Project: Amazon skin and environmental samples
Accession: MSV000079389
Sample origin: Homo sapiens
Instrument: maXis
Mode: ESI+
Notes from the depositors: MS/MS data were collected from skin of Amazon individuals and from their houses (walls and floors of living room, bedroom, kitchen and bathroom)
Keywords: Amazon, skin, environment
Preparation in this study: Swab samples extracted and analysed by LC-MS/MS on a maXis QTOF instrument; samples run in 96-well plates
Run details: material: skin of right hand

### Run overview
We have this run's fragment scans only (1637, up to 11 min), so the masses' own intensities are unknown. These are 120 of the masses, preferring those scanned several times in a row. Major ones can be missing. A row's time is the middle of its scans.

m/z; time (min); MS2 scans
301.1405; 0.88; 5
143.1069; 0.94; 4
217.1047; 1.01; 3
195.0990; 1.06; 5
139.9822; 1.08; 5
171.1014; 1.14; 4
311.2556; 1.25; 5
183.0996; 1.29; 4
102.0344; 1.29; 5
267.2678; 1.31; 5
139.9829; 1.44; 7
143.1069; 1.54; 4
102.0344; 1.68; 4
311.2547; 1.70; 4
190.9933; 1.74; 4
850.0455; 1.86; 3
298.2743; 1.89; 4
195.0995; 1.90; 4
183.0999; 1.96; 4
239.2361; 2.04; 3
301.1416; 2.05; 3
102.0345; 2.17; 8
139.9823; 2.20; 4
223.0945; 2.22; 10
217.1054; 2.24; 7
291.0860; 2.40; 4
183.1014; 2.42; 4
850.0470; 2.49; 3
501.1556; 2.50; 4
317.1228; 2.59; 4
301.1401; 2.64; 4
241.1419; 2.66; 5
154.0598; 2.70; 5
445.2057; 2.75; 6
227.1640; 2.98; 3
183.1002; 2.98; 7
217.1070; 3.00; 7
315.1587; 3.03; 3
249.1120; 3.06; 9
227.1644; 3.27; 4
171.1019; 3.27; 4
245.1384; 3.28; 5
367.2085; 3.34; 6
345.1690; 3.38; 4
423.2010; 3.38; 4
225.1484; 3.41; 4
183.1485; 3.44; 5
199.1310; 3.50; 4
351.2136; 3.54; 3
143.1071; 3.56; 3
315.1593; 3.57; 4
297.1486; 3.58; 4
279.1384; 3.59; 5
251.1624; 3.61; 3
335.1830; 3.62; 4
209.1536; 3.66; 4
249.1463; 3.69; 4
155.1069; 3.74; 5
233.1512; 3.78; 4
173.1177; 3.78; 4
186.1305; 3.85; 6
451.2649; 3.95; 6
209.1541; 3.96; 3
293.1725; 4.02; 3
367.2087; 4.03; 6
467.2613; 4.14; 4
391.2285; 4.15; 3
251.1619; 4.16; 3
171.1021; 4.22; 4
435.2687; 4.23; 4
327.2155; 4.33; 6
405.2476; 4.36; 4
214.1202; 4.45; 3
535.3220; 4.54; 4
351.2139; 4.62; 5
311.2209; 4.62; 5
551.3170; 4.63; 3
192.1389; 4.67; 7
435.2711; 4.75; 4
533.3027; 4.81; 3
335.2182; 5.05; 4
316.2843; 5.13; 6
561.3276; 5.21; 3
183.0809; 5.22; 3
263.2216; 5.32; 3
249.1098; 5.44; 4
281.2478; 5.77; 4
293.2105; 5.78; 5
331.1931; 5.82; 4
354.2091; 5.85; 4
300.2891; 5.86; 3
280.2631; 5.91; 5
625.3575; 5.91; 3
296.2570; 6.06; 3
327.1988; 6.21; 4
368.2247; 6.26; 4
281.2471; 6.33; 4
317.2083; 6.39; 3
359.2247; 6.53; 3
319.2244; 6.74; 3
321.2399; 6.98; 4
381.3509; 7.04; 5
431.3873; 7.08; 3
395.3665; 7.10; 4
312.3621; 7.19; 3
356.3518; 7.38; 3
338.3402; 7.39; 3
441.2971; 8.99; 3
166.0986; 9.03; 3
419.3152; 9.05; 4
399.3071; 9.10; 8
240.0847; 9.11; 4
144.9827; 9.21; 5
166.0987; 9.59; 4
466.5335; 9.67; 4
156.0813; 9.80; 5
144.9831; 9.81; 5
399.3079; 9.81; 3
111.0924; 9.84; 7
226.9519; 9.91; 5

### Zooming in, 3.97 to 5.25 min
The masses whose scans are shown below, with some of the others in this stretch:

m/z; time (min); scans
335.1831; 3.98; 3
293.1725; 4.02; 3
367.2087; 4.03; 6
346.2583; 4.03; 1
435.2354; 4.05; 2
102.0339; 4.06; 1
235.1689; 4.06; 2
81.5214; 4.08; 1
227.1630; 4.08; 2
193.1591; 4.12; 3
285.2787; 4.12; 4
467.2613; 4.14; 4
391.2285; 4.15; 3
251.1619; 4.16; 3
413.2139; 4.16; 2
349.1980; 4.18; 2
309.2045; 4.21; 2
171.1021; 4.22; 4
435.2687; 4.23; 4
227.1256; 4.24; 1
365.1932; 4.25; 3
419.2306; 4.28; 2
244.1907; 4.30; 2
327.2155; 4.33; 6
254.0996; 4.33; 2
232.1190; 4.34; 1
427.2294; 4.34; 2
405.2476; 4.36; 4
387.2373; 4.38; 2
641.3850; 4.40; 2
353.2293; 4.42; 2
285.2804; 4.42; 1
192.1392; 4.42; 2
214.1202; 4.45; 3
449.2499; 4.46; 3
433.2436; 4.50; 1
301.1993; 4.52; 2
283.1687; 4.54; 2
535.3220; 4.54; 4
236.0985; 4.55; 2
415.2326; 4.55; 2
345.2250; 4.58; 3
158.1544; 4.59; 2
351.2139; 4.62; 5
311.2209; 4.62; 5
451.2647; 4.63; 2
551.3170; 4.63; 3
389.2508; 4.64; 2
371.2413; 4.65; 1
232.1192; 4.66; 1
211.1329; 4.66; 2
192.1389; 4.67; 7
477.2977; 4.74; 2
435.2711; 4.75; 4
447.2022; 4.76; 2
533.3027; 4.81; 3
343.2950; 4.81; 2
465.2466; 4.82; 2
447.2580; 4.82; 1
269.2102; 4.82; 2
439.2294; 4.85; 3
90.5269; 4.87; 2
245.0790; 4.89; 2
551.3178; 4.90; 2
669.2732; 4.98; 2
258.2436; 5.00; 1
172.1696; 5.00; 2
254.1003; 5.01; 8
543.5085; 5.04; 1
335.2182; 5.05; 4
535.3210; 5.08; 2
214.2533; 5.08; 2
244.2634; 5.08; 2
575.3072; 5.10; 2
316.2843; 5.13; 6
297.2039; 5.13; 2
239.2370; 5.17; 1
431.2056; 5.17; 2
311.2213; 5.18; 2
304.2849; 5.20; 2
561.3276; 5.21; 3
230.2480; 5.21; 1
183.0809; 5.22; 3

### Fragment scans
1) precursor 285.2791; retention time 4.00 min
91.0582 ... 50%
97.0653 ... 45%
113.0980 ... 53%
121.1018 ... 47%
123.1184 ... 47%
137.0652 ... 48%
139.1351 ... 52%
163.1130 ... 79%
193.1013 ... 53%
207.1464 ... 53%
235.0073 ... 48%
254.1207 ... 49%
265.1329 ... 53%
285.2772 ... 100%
Best ion formula, uncertain: C18H37O2+. Much of the strong signal is not assigned to this ion.

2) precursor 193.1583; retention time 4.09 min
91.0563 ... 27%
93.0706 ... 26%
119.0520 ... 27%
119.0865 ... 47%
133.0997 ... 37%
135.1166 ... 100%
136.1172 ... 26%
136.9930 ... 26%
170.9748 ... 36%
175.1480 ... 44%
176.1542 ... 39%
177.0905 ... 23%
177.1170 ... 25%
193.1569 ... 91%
Precursor loses H2O to 175.1480. By mass alone: 135.1166 C10H15+, 119.0865 C9H11+, 93.0706 C7H9+. Candidate ion formulas, none certain: C13H21O+ 0.58.

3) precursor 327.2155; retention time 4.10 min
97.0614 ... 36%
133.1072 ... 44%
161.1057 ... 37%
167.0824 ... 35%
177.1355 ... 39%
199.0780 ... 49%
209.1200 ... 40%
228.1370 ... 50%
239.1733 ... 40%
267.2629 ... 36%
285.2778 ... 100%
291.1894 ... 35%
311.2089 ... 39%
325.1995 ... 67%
Best ion formula, uncertain: C18H31O5+. A better scan would help confirm this. Much of the strong signal is not assigned to this ion.

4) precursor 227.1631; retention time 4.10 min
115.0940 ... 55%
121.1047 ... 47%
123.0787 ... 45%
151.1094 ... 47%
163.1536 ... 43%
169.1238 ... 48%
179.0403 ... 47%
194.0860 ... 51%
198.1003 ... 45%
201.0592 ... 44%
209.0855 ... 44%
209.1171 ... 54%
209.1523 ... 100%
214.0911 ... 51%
Precursor loses H2O to 209.1523. The ion is C13H23O3+. A better scan would help confirm this. Much of the strong signal is not assigned to this ion.

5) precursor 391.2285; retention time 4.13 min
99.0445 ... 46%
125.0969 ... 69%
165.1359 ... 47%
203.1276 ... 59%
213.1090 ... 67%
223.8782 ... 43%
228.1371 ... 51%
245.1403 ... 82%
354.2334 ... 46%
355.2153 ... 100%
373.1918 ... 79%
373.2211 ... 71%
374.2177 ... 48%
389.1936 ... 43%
Best ion formula, uncertain: C20H33F2O5+. A better scan would help confirm this.

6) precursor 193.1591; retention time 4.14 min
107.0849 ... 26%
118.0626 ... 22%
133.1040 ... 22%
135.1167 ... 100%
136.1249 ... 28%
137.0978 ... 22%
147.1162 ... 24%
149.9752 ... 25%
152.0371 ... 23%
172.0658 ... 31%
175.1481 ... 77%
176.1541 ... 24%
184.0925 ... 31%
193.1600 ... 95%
Precursor loses H2O to 175.1481, C2H6O to 147.1162. The ion is C13H21O+.

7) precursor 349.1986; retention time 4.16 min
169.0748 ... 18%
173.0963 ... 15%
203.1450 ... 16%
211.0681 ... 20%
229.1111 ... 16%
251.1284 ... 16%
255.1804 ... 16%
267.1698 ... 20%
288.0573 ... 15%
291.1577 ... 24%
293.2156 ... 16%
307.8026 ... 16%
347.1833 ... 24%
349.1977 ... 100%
Best ion formula, uncertain: C18H30NaO5+. Another ion of the same compound would help confirm this. Much of the strong signal is not assigned to this ion.

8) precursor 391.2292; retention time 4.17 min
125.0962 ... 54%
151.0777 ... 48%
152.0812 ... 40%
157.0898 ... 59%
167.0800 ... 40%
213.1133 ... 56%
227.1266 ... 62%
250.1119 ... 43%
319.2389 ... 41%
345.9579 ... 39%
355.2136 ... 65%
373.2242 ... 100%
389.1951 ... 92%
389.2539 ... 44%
Best ion formula, uncertain: C20H33F2O5+. A better scan would help confirm this.

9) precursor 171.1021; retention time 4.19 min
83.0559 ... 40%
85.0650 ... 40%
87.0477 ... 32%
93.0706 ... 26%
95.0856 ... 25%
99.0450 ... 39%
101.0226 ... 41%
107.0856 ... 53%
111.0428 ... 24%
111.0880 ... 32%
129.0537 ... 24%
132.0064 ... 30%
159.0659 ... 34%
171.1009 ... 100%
Precursor loses C3H6 to 129.0537, CH2O2 + H2O to 107.0856. C9H15O3+; most likely C9H14O3 as [M+H]+. No structure assigned.

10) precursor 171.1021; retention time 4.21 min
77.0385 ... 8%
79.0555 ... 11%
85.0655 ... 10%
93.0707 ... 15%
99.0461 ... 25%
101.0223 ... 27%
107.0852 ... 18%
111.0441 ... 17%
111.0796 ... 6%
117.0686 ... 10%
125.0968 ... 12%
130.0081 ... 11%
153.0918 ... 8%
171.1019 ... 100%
Precursor loses H2O to 153.0918, CH2O2 to 125.0968, C2H4O2 to 111.0796, CH2O2 + H2O to 107.0852. C9H15O3+; most likely C9H14O3 as [M+H]+. No structure assigned.

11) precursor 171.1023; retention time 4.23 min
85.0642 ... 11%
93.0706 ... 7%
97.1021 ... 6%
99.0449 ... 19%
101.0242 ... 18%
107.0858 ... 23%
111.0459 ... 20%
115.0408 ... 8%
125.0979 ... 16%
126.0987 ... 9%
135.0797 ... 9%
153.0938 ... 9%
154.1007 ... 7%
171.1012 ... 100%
Precursor loses CH2O2 + H2O to 107.0858, C2H2O3 to 97.1021. The ion is C9H15O3+. A better scan would help confirm this.

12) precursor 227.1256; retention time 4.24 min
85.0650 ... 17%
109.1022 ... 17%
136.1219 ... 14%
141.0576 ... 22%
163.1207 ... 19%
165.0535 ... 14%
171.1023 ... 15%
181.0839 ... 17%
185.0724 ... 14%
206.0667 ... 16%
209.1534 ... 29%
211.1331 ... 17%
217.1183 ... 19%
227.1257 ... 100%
Precursor loses C2H6O to 181.0839. By mass alone: 171.1023 C9H15O3+.

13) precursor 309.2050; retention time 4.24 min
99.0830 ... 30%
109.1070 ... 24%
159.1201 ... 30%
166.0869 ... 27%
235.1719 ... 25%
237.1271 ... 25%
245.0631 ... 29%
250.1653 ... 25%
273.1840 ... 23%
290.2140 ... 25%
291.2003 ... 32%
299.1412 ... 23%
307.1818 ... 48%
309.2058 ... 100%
Precursor loses 2 H2O to 273.1840. Best ion formula, uncertain: C18H29O4+. A better scan would help confirm this. Much of the strong signal is not assigned to this ion.

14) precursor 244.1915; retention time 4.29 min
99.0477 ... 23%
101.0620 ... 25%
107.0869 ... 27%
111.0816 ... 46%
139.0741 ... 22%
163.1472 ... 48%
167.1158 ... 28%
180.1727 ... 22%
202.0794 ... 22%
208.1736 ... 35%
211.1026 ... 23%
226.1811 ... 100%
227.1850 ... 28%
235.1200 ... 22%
Precursor loses H2O to 226.1811. The ion is C13H26NO3+. Much of the strong signal is not assigned to this ion.

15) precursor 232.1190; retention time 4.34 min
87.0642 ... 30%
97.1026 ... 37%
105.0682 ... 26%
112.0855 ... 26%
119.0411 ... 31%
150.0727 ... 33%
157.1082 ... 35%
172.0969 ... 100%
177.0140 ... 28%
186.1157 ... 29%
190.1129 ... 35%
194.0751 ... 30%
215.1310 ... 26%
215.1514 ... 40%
Precursor loses C2H4O2 to 172.0969. Best ion formula, uncertain: C10H18NO5+. Much of the strong signal is not assigned to this ion.

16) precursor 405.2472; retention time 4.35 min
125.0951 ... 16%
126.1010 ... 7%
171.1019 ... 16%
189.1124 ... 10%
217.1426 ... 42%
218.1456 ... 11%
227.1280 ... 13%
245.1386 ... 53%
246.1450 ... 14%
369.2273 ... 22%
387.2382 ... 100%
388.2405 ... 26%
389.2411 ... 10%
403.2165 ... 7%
Precursor loses 2 H2O to 369.2273. Best ion formula, uncertain: C20H37O8+.

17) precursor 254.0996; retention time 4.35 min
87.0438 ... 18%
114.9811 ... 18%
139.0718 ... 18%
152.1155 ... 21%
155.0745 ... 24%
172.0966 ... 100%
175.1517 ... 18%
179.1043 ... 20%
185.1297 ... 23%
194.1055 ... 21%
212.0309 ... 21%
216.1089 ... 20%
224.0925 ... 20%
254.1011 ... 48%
By mass alone: 87.0438 C4H7O2+.

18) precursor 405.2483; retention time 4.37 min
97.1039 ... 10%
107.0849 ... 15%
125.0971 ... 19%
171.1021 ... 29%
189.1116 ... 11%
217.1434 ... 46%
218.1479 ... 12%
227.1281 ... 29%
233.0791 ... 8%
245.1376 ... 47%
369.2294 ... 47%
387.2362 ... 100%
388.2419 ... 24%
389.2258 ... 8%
Precursor loses H2O to 387.2362. Best ion formula, uncertain: C20H37O8+.

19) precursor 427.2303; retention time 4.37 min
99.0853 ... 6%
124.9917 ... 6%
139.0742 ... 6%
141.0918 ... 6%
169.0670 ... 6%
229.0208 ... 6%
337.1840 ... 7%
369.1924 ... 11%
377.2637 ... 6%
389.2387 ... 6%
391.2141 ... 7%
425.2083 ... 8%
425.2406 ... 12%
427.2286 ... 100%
The ion is C20H36NaO8+. Another ion of the same compound would help confirm this.

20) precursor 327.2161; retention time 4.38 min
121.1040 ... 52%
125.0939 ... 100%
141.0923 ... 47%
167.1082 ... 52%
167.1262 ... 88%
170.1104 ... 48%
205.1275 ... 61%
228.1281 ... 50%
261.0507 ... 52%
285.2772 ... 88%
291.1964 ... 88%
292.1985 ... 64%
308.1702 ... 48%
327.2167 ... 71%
Best ion formula, uncertain: C18H31O5+. A better scan would help confirm this. Much of the strong signal is not assigned to this ion.

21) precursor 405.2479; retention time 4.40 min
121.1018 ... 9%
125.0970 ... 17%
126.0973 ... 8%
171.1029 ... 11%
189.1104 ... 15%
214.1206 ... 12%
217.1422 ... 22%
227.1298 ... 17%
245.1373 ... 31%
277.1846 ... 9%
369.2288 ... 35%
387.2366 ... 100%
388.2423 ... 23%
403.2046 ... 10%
Precursor loses H2O to 387.2366. Best ion formula, uncertain: C20H37O8+.

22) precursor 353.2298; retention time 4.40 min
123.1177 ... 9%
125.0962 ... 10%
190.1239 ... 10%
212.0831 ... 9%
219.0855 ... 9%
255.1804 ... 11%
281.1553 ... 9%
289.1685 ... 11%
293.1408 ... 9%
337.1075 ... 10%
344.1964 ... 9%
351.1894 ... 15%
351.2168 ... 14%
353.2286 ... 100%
Best ion formula, uncertain: C18H34NaO5+. Another ion of the same compound would help confirm this.

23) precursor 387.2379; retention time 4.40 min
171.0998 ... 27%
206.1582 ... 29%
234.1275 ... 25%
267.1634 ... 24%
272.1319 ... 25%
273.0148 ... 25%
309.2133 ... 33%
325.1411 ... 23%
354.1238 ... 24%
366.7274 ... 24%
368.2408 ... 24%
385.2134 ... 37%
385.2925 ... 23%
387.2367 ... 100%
Best ion formula, uncertain: C20H35O7+. A better scan would help confirm this. Much of the strong signal is not assigned to this ion.

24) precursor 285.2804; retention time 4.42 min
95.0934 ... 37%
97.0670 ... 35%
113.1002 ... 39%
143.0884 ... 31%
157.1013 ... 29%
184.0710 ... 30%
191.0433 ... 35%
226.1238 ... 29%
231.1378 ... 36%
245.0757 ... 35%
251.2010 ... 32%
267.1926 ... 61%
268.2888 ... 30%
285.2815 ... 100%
No annotation.

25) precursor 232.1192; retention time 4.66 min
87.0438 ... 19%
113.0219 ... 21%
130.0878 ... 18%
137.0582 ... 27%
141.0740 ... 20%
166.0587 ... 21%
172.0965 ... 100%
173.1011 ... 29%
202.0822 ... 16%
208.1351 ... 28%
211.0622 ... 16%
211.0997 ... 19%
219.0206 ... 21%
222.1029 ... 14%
Best ion formula, uncertain: C10H18NO5+. This spectrum alone may not be enough to confirm it. Much of the strong signal is not assigned to this ion.

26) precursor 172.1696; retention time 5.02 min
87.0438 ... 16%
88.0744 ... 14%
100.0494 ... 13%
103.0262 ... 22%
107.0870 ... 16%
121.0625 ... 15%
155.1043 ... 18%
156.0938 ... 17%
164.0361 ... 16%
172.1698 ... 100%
The ion is C10H22NO+. A better scan would help confirm this.

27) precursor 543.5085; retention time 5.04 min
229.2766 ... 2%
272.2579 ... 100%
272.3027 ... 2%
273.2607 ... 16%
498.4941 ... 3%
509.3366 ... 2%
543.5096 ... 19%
Best ion formula, uncertain: C32H67N2O4+.

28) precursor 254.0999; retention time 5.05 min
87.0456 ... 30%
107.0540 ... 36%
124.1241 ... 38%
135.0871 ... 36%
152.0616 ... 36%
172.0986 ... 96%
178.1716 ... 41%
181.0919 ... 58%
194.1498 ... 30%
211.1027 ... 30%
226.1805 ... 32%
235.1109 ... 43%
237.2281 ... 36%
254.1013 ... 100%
No annotation.

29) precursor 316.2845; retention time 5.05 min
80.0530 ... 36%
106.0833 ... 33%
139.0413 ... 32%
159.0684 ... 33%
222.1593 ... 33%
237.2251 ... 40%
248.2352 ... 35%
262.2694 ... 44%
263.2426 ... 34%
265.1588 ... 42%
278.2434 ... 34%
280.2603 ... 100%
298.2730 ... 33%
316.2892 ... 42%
Precursor loses H2O to 298.2730. Best ion formula, uncertain: C18H38NO3+. Much of the strong signal is not assigned to this ion.

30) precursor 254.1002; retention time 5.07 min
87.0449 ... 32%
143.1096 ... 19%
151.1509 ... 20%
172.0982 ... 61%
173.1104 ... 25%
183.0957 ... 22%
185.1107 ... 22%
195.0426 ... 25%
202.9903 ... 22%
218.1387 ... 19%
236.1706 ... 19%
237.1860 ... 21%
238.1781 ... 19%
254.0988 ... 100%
By mass alone: 87.0449 C4H7O2+.

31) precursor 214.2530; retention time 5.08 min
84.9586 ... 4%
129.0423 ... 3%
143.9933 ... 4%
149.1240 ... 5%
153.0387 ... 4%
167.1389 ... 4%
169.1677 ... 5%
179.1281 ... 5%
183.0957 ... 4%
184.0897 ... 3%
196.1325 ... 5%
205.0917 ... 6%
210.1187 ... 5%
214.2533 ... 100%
Best ion formula, uncertain: C14H32N+.

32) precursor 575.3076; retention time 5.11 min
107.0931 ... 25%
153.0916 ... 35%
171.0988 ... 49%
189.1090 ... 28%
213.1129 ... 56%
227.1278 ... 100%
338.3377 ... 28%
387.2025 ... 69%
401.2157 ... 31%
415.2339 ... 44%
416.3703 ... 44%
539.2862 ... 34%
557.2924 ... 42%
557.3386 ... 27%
Precursor loses 2 H2O to 539.2862. Best ion formula, uncertain: C28H47O12+. A better scan would help confirm this.

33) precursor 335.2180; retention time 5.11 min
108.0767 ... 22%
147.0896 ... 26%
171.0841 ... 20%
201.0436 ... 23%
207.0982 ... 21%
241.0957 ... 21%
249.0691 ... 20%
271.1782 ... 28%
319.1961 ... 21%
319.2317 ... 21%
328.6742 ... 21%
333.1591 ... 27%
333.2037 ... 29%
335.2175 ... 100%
Best ion formula, uncertain: C18H32NaO4+. A better scan would help confirm this. Much of the strong signal is not assigned to this ion.

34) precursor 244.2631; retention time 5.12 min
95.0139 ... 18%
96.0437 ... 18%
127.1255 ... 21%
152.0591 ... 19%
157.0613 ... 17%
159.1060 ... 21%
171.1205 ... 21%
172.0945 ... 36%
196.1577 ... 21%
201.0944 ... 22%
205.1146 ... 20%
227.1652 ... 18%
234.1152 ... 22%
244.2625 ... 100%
Best ion formula, uncertain: C15H34NO+. A better scan would help confirm this. Much of the strong signal is not assigned to this ion.

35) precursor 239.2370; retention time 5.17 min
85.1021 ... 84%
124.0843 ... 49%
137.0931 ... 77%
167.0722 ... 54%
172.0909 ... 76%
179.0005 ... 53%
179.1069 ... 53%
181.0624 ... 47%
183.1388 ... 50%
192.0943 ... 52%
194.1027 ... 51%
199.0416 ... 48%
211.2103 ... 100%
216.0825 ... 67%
Best ion formula, uncertain: C16H31O+. Much of the strong signal is not assigned to this ion.

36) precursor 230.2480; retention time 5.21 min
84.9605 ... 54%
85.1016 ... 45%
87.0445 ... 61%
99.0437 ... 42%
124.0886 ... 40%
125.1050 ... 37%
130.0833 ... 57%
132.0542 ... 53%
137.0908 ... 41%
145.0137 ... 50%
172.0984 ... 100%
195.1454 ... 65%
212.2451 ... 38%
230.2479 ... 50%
Best ion formula, uncertain: C14H32NO+. Much of the strong signal is not assigned to this ion.

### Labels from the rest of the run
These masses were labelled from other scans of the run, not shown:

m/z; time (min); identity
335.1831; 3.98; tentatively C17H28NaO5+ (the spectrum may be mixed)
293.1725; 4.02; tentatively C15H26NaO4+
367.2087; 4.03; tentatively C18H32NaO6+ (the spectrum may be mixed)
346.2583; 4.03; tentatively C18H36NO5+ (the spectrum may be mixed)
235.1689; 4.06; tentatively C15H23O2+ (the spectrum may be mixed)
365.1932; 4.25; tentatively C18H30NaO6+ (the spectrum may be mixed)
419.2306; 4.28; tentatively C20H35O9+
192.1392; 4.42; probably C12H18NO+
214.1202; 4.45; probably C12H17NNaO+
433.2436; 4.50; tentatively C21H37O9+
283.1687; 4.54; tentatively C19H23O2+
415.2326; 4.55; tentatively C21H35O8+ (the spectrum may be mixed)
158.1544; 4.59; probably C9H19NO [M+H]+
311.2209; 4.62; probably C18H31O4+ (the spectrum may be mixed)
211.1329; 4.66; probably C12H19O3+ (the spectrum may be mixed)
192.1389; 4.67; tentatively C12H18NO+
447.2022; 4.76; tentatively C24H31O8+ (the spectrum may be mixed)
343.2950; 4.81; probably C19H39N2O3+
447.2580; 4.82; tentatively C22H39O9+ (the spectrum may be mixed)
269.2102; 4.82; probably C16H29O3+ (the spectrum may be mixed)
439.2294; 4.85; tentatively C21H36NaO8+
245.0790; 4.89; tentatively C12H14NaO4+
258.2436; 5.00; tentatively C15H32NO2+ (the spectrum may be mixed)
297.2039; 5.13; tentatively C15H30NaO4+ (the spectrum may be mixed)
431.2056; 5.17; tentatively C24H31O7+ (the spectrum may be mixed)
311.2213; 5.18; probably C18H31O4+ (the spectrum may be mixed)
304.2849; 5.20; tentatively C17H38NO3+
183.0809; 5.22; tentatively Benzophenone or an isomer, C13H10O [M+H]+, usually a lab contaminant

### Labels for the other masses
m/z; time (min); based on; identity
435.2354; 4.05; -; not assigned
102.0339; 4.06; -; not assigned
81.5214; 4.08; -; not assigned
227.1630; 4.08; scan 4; probably C13H23O3+ (the spectrum may be mixed)
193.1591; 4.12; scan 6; probably C13H21O+
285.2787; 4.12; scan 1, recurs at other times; tentatively C18H37O2+ (the spectrum may be mixed) (perhaps background, or a peak's tail)
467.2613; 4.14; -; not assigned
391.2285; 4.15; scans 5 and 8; tentatively C20H33F2O5+
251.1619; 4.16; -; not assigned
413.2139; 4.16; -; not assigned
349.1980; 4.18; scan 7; tentatively C18H30NaO5+ (the spectrum may be mixed)
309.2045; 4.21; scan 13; tentatively C18H29O4+ (the spectrum may be mixed)
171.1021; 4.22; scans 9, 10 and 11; probably C9H14O3 [M+H]+
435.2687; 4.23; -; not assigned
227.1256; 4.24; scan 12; not assigned
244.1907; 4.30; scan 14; probably C13H26NO3+ (the spectrum may be mixed)
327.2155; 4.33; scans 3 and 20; tentatively C18H31O5+ (the spectrum may be mixed)
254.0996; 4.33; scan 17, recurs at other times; not assigned (perhaps background, or a peak's tail)
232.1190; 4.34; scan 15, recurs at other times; tentatively C10H18NO5+ (the spectrum may be mixed) (perhaps background, or a peak's tail)
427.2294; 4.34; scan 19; probably C20H36NaO8+
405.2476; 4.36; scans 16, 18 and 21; tentatively C20H37O8+
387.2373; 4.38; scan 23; tentatively C20H35O7+ (the spectrum may be mixed)
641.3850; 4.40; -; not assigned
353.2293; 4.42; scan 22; tentatively C18H34NaO5+
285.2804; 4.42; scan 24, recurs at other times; not assigned (perhaps background, or a peak's tail)
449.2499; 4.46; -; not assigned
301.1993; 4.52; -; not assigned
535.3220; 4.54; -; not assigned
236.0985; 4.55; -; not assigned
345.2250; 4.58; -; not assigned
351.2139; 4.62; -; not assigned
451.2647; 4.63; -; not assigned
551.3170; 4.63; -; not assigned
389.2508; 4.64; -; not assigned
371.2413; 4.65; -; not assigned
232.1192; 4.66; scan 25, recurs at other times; tentatively C10H18NO5+ (the spectrum may be mixed) (perhaps background, or a peak's tail)
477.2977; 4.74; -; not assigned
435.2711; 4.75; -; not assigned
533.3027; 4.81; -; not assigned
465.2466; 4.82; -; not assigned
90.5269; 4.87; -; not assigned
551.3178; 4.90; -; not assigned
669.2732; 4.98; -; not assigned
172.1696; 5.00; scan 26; probably C10H22NO+
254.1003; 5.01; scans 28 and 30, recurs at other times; not assigned (perhaps background, or a peak's tail)
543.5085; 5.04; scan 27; tentatively C32H67N2O4+
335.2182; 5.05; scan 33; tentatively C18H32NaO4+ (the spectrum may be mixed)
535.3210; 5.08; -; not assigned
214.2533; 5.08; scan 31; tentatively C14H32N+
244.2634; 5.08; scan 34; tentatively C15H34NO+ (the spectrum may be mixed)
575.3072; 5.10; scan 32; tentatively C28H47O12+
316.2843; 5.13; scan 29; tentatively C18H38NO3+ (the spectrum may be mixed)
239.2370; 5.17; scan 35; tentatively C16H31O+ (the spectrum may be mixed)
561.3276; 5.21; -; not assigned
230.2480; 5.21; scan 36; tentatively C14H32NO+ (the spectrum may be mixed)